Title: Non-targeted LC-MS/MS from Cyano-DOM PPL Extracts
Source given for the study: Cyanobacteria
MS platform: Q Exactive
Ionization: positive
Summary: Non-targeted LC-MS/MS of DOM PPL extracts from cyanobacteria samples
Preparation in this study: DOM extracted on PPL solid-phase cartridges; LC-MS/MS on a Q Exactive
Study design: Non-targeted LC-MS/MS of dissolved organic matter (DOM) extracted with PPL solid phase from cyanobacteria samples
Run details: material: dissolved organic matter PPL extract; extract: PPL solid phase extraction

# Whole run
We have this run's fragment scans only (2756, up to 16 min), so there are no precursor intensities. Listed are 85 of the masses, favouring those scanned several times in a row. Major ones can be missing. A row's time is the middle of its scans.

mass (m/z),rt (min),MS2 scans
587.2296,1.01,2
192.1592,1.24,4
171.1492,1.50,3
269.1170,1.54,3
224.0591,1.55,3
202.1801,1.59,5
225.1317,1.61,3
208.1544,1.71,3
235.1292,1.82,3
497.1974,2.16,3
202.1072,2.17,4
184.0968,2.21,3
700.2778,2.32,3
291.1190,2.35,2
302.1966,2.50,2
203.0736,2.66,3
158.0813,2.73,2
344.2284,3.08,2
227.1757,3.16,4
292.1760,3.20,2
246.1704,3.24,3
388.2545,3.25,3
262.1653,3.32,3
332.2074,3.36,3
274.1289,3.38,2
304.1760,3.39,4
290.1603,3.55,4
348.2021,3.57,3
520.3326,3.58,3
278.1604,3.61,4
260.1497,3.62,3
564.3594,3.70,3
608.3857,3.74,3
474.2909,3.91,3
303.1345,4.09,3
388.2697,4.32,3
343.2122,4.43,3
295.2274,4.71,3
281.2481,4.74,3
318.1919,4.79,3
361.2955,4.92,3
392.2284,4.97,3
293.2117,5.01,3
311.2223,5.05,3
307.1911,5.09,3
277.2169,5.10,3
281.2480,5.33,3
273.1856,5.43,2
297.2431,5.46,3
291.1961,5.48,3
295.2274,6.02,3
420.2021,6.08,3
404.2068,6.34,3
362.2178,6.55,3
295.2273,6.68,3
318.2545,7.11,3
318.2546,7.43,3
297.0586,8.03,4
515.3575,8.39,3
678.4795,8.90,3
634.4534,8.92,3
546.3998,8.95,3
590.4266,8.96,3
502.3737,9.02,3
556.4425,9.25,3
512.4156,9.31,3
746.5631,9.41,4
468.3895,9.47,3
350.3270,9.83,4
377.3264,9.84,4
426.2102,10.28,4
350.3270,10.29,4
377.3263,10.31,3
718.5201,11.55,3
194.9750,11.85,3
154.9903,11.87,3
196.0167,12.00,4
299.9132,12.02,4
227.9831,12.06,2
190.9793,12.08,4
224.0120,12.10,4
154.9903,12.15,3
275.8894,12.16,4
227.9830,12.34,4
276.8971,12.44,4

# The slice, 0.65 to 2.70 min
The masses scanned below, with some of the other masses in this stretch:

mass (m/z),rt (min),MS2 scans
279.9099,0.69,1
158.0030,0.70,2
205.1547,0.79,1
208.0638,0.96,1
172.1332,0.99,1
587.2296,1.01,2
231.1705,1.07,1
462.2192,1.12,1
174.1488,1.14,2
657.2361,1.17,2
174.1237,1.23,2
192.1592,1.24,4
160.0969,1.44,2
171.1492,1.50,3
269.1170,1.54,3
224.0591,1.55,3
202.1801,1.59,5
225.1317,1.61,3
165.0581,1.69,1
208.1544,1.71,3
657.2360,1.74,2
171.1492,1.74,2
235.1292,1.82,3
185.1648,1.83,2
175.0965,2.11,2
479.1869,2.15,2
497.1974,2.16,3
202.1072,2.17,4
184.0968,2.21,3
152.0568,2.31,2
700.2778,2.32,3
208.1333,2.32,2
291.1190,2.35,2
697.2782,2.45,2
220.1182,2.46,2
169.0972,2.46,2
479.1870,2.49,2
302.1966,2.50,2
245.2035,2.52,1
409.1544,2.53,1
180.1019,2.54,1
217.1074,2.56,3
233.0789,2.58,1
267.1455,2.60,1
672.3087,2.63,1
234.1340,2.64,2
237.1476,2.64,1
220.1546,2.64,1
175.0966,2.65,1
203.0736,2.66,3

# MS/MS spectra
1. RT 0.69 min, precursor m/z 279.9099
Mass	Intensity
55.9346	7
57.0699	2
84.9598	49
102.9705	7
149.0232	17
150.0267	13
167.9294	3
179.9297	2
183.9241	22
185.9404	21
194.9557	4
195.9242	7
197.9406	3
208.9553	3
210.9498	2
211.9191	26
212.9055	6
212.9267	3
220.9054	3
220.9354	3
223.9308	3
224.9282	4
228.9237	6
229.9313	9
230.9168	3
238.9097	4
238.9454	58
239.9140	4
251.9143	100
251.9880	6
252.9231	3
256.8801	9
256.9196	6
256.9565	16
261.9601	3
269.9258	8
Reads as inorganic or metal-containing ion.

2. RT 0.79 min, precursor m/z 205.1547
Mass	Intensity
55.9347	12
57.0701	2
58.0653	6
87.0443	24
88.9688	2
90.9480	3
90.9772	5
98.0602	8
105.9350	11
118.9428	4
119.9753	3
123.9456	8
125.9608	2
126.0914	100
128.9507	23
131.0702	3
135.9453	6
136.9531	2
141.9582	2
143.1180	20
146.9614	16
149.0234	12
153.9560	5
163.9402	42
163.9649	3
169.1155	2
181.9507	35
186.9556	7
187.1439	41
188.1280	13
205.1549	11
C9H21N2O3+; most likely C9H20N2O3 as [M+H]+. No structure assigned.
Peak formulas, by exact mass: 58.0653 C3H8N+ | 87.0443 C4H7O2+ | 98.0602 C5H8NO+ | 126.0914 C7H12NO+ | 143.1180 C7H15N2O+ loss of C2H6O2 | 187.1439 C9H19N2O2+ loss of H2O | 188.1280 C9H18NO3+ loss of NH3 | 205.1549 C9H21N2O3+ (precursor)

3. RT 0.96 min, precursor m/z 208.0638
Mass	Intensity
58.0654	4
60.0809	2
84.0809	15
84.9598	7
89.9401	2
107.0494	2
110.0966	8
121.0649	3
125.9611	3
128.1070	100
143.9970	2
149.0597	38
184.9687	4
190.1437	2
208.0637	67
Ion formula probably C7H14NO4S+.
Peak formulas, by exact mass: 58.0654 C3H8N+ | 84.0809 C5H10N+ | 110.0966 C7H12N+ loss of H2O4S | 128.1070 C7H14NO+ loss of SO3 | 208.0637 C7H14NO4S+ (precursor)

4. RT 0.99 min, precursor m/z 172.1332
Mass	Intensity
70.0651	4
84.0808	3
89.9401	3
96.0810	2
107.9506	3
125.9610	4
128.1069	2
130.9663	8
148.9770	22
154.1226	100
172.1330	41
C9H18NO2+; most likely C9H17NO2 as [M+H]+. No structure assigned.
Peak formulas, by exact mass: 70.0651 C4H8N+ | 154.1226 C9H16NO+ loss of H2O | 172.1330 C9H18NO2+ (precursor)

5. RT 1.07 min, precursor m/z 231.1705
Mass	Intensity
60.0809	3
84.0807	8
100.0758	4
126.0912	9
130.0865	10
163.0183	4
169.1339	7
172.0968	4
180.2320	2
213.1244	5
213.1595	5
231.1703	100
Composition C11H23N2O3+; not identified further.
Peak formulas, by exact mass: 60.0809 C3H10N+ | 84.0807 C5H10N+ | 100.0758 C5H10NO+ | 126.0912 C7H12NO+ | 130.0865 C6H12NO2+ | 169.1339 C9H17N2O+ loss of C2H6O2 | 172.0968 C8H14NO3+ loss of C3H9N | 213.1595 C11H21N2O2+ loss of H2O | 231.1703 C11H23N2O3+ (precursor)

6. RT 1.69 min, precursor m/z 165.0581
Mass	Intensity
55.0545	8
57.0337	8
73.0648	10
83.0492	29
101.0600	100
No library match. Tentative formulas, best first: C6H13O3S+, score 0.87. The first would be C6H12O3S as [M+H]+. Assuming C6H13O3S+: assigned product ions: 101.0600 C5H9O2+, 83.0492 C5H7O+, 73.0648 C4H9O+, 57.0337 C3H5O+, 55.0545 C4H7+.

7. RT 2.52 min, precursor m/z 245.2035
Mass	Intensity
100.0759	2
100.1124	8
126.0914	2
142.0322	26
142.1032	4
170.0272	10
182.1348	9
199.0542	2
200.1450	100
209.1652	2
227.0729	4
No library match. No formula scored well. Losses from the precursor: C2H7N to 200.1450. Fragments with one fitting formula: 100.1124 C6H14N+.

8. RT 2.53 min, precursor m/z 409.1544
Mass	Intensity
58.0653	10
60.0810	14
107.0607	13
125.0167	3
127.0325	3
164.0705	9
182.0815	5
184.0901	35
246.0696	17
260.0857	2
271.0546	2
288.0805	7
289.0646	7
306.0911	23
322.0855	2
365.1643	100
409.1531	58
Ion formula probably C18H25N4O5S+. This scan alone may not settle the call.
Peak formulas, by exact mass: 58.0653 C3H8N+ | 60.0810 C3H10N+ | 107.0607 C6H7N2+ | 164.0705 C9H10NO2+ | 182.0815 C9H12NO3+ | 184.0901 C8H14N3S+ | 246.0696 C12H12N3OS+ | 288.0805 C14H14N3O2S+ | 289.0646 C14H13N2O3S+ | 306.0911 C14H16N3O3S+ | 365.1643 C17H25N4O3S+ loss of CO2 | 409.1531 C18H25N4O5S+ (precursor)

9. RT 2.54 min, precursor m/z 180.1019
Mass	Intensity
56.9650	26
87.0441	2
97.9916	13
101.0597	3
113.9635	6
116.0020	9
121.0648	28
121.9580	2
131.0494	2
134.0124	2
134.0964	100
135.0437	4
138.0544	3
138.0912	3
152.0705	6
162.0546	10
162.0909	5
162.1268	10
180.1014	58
Tentatively N-Methylphenylalanine, CNC(Cc1ccccc1)C(=O)O (C10H13NO2, [M+H]+).
Chance of each structure for C10H13NO2 [M+H]+: N-Methylphenylalanine, CNC(Cc1ccccc1)C(=O)O, p=0.56 | not listed, p=0.44
Peak formulas, by exact mass: 121.0648 C8H9O+ loss of C2H5NO | 134.0964 C9H12N+ loss of CH2O2 | 152.0705 C8H10NO2+ loss of C2H4 | 162.0909 C10H12NO+ loss of H2O | 180.1014 C10H14NO2+ (precursor)

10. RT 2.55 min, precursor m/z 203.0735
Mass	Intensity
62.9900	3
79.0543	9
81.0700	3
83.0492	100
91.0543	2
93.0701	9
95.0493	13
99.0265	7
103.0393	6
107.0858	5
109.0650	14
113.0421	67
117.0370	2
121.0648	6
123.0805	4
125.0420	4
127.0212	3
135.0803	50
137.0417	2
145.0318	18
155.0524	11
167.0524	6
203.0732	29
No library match. Tentative formulas, best first: C9H15O3S+, score 0.84. Assuming C9H15O3S+: peaks explained: 167.0524 C9H11OS+, 155.0524 C8H11OS+, 145.0318 C6H9O2S+, 135.0803 C9H11O+, 125.0420 C7H9S+, 121.0648 C8H9O+, 113.0421 C6H9S+, 109.0650 C7H9O+, 107.0858 C8H11+, 103.0393 C4H7O3+, 99.0265 C5H7S+, 95.0493 C6H7O+, 93.0701 C7H9+, 83.0492 C5H7O+, 79.0543 C6H7+.

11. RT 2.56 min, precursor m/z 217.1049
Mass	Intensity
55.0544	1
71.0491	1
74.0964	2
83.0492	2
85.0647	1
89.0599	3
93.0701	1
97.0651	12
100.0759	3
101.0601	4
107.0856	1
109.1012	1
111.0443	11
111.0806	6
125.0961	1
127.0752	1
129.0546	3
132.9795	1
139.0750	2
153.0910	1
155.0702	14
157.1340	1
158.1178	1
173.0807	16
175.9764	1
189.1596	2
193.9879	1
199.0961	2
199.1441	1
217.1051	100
Ion formula probably C9H14N4NaO+. The call may need more than this one scan.
Peak formulas, by exact mass: 55.0544 C4H7+ | 71.0491 C4H7O+ | 74.0964 C4H12N+ | 83.0492 C5H7O+ | 93.0701 C7H9+ | 97.0651 C6H9O+ | 100.0759 C5H10NO+ | 111.0806 C7H11O+ | 129.0546 C7H8NNa+• | 139.0750 C6H9N3O+• | 173.0807 C7H10N4Na+ loss of C2H4O | 199.0961 C9H12N4Na+ loss of H2O | 217.1051 C9H14N4NaO+ (precursor)

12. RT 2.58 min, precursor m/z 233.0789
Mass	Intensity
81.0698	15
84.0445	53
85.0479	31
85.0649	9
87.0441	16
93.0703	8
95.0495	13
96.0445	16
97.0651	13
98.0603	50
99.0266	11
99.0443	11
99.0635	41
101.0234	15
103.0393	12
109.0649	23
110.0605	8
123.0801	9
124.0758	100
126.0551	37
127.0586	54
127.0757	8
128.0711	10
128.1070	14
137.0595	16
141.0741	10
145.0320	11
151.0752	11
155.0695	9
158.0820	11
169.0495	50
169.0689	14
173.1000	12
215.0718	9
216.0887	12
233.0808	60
Ion formula probably C11H14NaO4+. This scan alone may not settle the call.

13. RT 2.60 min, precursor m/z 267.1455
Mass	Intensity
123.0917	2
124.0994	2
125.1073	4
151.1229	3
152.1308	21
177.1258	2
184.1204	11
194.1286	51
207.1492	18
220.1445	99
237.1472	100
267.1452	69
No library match. Tentative formulas, best first: C12H19N4O3+, score 0.62. The first would be C12H18N4O3 as [M+H]+. Assuming C12H19N4O3+: assigned product ions: 194.1286 C10H16N3O+, 125.1073 C7H13N2+.

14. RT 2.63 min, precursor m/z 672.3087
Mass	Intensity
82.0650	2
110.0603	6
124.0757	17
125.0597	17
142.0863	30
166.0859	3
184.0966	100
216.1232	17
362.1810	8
C28H50NO17+; most likely C28H49NO17 as [M+H]+. No structure assigned. Likely class: Organooxygen compounds.
Peak formulas, by exact mass: 110.0603 C6H8NO+ | 124.0757 C7H10NO+ | 125.0597 C7H9O2+ | 142.0863 C7H12NO2+ | 184.0966 C9H14NO3+ | 216.1232 C10H18NO4+ | 362.1810 C16H28NO8+

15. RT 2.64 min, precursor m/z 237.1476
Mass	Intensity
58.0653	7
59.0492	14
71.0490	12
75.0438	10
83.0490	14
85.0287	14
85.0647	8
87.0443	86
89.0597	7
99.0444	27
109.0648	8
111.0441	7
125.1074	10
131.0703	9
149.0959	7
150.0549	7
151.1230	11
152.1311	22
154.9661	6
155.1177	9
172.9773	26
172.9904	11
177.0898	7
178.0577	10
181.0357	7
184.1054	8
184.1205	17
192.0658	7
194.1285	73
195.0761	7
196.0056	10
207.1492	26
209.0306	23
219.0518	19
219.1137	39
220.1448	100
Ion formula probably C14H21O3+. The call may need more than this one scan.

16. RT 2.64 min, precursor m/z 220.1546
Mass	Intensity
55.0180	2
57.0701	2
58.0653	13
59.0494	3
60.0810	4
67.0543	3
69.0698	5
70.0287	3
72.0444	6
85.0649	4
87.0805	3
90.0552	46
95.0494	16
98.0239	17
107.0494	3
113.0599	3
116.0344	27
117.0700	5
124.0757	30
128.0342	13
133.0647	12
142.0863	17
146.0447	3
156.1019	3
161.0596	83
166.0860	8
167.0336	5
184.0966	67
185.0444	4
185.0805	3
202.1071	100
Composition C10H22NO4+; not identified further. This scan alone may not settle the call. Some main peaks are unassigned, so the spectrum may be mixed.

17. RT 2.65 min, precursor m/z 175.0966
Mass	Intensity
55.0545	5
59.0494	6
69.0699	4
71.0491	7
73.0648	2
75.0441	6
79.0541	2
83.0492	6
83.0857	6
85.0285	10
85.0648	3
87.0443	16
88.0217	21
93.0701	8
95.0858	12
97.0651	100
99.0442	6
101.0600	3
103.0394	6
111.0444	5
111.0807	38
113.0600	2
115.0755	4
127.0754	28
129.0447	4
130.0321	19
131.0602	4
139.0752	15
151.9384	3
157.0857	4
C8H15O4+; most likely C8H14O4 as [M+H]+. No structure assigned.
Peak formulas, by exact mass: 55.0545 C4H7+ | 59.0494 C3H7O+ | 71.0491 C4H7O+ | 75.0441 C3H7O2+ | 83.0492 C5H7O+ loss of C3H8O3 | 83.0857 C6H11+ loss of C2H4O4 | 85.0285 C4H5O2+ loss of C4H10O2 | 87.0443 C4H7O2+ loss of C4H8O2 | 93.0701 C7H9+ | 95.0858 C7H11+ loss of CH4O4 | 97.0651 C6H9O+ loss of C2H6O3 | 99.0442 C5H7O2+ loss of C3H8O2 | 103.0394 C4H7O3+ loss of C4H8O | 111.0444 C6H7O2+ | 111.0807 C7H11O+ loss of CH2O2 + H2O | 115.0755 C6H11O2+ loss of C2H4O2 | 127.0754 C7H11O2+ loss of CH4O2 | 139.0752 C8H11O2+ loss of 2 H2O

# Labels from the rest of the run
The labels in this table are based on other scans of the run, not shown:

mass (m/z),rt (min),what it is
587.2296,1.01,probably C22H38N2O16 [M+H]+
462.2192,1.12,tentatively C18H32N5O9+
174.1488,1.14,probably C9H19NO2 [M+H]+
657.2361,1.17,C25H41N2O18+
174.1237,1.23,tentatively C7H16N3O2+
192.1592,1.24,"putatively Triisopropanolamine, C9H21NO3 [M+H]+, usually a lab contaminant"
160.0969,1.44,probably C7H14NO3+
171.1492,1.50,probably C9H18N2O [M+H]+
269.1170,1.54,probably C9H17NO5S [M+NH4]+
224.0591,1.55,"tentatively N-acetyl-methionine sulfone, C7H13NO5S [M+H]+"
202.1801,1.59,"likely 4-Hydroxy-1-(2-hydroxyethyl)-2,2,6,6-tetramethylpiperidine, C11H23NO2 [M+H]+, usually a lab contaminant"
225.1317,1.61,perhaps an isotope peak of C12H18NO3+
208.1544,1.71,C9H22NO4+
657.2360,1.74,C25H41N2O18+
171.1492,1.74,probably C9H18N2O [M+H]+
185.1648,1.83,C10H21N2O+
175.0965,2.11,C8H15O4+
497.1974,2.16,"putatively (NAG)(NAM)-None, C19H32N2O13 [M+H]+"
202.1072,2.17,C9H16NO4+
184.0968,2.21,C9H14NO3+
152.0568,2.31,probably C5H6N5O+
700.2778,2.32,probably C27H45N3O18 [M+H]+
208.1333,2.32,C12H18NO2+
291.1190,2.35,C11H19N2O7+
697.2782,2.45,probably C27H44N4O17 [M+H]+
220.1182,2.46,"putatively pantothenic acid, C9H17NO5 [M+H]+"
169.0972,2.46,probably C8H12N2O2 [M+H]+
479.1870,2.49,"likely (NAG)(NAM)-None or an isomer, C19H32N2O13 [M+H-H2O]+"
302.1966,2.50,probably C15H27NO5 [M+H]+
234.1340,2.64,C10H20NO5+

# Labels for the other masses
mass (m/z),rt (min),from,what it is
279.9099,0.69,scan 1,probably an inorganic or metal-containing ion
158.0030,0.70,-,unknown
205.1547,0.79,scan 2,probably C9H20N2O3 [M+H]+
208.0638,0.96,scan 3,tentatively C7H14NO4S+
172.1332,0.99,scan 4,probably C9H17NO2 [M+H]+
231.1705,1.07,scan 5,C11H23N2O3+
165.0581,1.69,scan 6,unknown
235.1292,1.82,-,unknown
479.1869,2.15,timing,probably [M+H-H2O]+ of the molecule that gives 497.1974 (putatively (NAG)(NAM)-None)
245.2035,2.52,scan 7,unknown
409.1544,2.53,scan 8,tentatively C18H25N4O5S+
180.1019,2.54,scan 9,"tentatively N-Methylphenylalanine, C10H13NO2 [M+H]+"
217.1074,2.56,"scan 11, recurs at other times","tentatively C9H14N4NaO+ (perhaps background, or a peak's tail)"
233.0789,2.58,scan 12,tentatively C11H14NaO4+
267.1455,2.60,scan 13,unknown
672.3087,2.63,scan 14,probably C28H49NO17 [M+H]+
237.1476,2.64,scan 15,tentatively C14H21O3+
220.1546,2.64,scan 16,probably C10H22NO4+ (the spectrum may be mixed)
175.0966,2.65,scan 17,probably C8H14O4 [M+H]+
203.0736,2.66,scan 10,unknown

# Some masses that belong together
- At 2.16 min, 2 masses probably come from one molecule, putatively (NAG)(NAM)-None (C19H32N2O13): 497.1974 [M+H]+ and 479.1869 [M+H-H2O]+.